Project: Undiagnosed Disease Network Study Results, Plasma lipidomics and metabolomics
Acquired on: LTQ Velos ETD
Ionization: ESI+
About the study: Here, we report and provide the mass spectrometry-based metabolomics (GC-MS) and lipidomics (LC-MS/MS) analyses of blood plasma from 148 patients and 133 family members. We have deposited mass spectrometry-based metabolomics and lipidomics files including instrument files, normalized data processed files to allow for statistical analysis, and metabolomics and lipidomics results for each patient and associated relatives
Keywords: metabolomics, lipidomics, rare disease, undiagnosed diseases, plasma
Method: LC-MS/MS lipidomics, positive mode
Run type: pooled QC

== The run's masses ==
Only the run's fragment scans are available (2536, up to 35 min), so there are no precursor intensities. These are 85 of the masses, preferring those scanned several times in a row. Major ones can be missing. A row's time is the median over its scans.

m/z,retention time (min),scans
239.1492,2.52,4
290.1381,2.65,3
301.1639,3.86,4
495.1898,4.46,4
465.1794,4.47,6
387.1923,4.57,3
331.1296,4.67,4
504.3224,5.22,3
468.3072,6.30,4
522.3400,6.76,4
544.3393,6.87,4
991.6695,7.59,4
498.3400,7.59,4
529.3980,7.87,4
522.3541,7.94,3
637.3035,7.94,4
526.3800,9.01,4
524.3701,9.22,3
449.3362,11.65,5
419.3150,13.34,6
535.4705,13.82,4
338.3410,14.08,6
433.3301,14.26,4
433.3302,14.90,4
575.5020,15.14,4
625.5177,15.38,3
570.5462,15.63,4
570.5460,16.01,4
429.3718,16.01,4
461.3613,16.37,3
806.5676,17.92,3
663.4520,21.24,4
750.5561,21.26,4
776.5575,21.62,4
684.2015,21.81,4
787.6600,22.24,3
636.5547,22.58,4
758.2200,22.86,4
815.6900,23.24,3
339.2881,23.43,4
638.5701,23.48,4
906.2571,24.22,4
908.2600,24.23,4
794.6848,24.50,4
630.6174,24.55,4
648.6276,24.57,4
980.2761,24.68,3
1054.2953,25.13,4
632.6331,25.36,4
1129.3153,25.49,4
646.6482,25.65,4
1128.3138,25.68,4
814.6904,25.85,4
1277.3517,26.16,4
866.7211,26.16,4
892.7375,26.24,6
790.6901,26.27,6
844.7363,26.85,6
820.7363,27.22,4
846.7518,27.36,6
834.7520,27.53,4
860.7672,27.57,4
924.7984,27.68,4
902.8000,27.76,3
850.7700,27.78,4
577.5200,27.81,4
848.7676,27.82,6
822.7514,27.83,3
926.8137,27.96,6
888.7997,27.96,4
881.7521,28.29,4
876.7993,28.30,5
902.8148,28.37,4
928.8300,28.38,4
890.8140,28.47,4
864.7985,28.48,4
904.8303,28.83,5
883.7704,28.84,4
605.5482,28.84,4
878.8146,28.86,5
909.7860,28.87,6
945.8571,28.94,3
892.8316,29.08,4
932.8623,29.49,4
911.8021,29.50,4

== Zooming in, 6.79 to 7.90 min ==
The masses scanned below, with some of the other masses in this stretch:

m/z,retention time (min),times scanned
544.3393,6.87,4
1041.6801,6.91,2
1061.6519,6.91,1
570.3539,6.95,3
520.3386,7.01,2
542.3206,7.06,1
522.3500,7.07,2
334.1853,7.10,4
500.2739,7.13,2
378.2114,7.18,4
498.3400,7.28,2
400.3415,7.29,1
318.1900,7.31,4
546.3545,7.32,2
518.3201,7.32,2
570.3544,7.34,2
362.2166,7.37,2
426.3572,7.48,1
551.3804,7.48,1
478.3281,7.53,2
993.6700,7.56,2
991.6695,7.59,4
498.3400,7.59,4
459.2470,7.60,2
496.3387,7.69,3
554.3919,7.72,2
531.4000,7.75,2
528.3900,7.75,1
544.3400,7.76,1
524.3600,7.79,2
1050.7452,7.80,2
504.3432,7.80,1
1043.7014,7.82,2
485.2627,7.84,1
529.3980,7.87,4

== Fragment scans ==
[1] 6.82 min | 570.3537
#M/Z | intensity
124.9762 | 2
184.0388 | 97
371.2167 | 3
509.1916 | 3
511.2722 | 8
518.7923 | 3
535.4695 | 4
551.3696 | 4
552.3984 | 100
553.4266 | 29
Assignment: Composition C30H53NO7P+; not identified further. A better scan would help confirm this. Much of the strong signal is not assigned to this ion.

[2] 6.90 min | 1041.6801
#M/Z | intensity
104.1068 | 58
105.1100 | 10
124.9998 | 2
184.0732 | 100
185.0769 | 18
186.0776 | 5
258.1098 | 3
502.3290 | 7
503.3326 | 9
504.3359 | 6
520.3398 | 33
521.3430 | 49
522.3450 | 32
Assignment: Tentative composition C52H101N2O14P2+. The selected precursor is its M+2 isotope peak.

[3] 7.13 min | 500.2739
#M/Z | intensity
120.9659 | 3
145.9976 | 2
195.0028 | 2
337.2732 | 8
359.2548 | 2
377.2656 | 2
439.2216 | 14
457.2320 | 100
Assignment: A weak lead: LPE 18:2, C23H44NO7P, [M+Na]+.
Annotated peaks:
- 457.2320 C21H39NaO7P+ (loss of C2H5N)
- 439.2216 C21H37NaO6P+ (loss of C2H7NO)
- 337.2732 C21H37O3+

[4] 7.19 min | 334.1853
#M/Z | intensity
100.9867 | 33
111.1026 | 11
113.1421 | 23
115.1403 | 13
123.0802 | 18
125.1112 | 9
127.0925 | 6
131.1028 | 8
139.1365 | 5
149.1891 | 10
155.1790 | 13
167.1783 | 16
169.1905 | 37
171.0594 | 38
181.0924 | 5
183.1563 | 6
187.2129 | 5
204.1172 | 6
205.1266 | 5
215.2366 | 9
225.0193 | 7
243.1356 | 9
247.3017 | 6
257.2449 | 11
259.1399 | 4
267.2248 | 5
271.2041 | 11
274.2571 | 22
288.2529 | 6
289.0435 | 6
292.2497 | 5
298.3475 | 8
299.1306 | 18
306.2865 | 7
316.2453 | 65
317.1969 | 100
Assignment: Tentative composition C15H28NO7+. A better scan would help confirm this.

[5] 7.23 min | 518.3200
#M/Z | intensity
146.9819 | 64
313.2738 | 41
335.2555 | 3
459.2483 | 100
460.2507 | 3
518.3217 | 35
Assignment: A weak lead: LPC 16:0, C24H50NO7P, [M+Na]+.
Annotated peaks:
- 518.3217 precursor
- 459.2483 C21H41NaO7P+ (loss of C3H9N)
- 313.2738 C19H37O3+
- 146.9819 C2H5NaO4P+

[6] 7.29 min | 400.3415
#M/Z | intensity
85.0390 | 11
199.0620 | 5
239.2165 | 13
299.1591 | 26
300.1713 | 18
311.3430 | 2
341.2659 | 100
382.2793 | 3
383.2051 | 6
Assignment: Composition C23H46NO4+; not identified further.

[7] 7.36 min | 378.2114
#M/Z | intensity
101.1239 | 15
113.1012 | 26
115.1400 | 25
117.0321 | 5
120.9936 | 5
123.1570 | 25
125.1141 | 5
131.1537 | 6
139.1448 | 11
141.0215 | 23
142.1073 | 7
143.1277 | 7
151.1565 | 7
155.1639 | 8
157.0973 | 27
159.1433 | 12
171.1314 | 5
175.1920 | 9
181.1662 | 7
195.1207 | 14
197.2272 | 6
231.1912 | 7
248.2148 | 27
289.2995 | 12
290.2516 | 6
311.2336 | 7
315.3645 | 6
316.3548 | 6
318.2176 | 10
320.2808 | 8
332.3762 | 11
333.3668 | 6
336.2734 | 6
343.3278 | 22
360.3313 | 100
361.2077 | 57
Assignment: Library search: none. No formula scored well. By mass alone: 157.0973 C7H13N2O2+, 131.1537 C7H19N2+.

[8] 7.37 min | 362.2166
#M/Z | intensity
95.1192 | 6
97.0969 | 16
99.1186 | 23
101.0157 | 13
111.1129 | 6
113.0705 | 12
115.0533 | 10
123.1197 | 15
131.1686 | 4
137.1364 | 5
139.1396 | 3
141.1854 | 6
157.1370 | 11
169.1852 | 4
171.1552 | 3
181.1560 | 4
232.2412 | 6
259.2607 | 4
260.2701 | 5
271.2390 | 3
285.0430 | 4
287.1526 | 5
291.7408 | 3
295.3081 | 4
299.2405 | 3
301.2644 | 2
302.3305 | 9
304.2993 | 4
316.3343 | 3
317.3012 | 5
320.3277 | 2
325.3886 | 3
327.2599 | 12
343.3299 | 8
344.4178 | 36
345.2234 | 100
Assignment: Composition C17H32NO7+; not identified further. A better scan would help confirm this. Much of the strong signal is not assigned to this ion.

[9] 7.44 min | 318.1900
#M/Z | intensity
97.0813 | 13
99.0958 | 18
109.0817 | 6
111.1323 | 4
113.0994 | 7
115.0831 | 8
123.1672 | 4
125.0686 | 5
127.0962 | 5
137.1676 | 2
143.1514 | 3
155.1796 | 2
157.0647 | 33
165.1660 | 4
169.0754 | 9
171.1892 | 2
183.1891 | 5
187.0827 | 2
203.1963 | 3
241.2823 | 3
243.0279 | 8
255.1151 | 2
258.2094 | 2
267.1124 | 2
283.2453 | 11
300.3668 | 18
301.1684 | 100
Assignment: Composition C15H28NO6+; not identified further. A better scan would help confirm this. Much of the strong signal is not assigned to this ion.

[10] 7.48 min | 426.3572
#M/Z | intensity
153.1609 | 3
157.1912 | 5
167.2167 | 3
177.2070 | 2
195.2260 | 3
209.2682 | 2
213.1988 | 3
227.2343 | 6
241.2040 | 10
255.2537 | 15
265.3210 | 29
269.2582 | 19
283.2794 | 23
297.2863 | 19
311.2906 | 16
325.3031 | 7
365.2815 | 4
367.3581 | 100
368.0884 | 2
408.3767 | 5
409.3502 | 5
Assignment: Tentative composition C25H48NO4+. A better scan would help confirm this.

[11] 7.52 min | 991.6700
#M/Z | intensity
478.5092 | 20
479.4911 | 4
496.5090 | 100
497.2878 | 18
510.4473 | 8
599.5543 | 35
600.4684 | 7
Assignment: Composition C48H101N2O14P2+; not identified further. A better scan would help confirm this.
Annotated peaks:
- 496.5090 C32H66NO2+

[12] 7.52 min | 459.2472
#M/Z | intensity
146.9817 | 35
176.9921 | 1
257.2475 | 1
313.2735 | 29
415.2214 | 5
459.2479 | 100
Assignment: Tentatively C=COP(=O)(O)OCC(O)COC(=O)CCCCCCCCCCCCCCC or a related isomer (C21H41O7P, [M+Na]+). Class: Glycerophospholipids.
Chance of each structure for C21H41O7P [M+Na]+:
- 0.25 C=COP(=O)(O)OCC(O)COC(=O)CCCCCCCCCCCCCCC
- 0.10 CCCCCCCCCCCCCCCC(=O)OCC(O)COP1(=O)OCCO1 (in silico)
- 0.65 not listed
Annotated peaks:
- 459.2479 precursor
- 415.2214 C19H37NaO6P+ (loss of C2H4O)
- 313.2735 C19H37O3+
- 146.9817 C2H5NaO4P+

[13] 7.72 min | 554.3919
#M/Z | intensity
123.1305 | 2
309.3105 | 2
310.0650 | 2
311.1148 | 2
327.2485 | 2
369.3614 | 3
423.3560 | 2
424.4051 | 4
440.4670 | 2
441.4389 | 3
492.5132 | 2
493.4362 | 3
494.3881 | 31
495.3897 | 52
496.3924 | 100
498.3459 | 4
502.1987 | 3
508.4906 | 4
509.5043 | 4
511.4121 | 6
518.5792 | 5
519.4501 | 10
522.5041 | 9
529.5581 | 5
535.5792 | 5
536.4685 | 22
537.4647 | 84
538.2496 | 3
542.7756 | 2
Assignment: Tentative composition C26H57N3O7P+. A better scan would help confirm this.

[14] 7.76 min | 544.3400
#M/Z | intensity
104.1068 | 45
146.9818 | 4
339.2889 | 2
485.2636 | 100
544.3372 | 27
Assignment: Probably LPC 20:4, C28H50NO7P, as [M+H]+. A better scan would help confirm this.
Annotated peaks:
- 544.3372 precursor
- 485.2636 C25H42O7P+ (loss of C3H9N)
- 104.1068 C5H14NO+

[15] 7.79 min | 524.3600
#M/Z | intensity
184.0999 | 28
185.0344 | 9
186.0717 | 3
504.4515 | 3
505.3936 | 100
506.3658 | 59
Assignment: Tentative composition C26H53NO7P+. The selected precursor is its M+2 isotope peak.

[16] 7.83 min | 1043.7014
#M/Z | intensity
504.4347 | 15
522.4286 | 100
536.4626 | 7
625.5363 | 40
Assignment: Composition C52H105N2O14P2+; not identified further. A better scan would help confirm this. Much of the strong signal is not assigned to this ion.

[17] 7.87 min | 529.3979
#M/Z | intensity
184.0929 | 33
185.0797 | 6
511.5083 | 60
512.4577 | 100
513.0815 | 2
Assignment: Tentative composition C32H53N2O4+. A better scan would help confirm this. Much of the strong signal is not assigned to this ion.

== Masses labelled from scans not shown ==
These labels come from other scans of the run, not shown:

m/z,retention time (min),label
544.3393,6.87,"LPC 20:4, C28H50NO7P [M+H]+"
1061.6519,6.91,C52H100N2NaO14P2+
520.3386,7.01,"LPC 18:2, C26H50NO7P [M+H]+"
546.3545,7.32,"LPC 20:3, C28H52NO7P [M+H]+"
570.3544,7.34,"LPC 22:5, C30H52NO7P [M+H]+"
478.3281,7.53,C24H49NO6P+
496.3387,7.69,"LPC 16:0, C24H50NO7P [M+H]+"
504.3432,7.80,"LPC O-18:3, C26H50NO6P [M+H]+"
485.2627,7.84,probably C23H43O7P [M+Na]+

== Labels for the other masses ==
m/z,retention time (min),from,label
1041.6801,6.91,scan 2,perhaps an isotope peak of C52H101N2O14P2+
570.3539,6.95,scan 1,probably C30H53NO7P+ (the spectrum may be mixed)
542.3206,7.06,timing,probably [M+Na]+ of the molecule that gives 520.3386 (LPC 18:2)
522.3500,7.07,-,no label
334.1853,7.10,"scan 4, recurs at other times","tentatively C15H28NO7+ (perhaps background, or a peak's tail)"
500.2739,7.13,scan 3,"tentatively LPE 18:2, C23H44NO7P [M+Na]+"
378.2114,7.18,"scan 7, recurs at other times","no label (perhaps background, or a peak's tail)"
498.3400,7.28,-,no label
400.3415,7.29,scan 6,probably C23H46NO4+
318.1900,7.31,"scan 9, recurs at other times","probably C15H28NO6+ (the spectrum may be mixed) (perhaps background, or a peak's tail)"
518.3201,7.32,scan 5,"tentatively LPC 16:0, C24H50NO7P [M+Na]+"
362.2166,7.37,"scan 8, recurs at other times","probably C17H32NO7+ (the spectrum may be mixed) (perhaps background, or a peak's tail)"
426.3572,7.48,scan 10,tentatively C25H48NO4+
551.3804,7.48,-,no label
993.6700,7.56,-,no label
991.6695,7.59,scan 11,probably C48H101N2O14P2+
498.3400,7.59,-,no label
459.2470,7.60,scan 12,"tentatively C=COP(=O)(O)OCC(O)COC(=O)CCCCCCCCCCCCCCC or an isomer, C21H41O7P [M+Na]+"
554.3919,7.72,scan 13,tentatively C26H57N3O7P+
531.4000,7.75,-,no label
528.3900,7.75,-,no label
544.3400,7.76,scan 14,"likely LPC 20:4, C28H50NO7P [M+H]+"
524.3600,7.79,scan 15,perhaps an isotope peak of C26H53NO7P+
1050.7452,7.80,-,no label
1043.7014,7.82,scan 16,probably C52H105N2O14P2+ (the spectrum may be mixed)
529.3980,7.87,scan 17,tentatively C32H53N2O4+ (the spectrum may be mixed)

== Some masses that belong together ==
- At 7.01 min, 2 masses probably come from one molecule, LPC 18:2 (C26H50NO7P): 520.3386 [M+H]+ and 542.3206 [M+Na]+.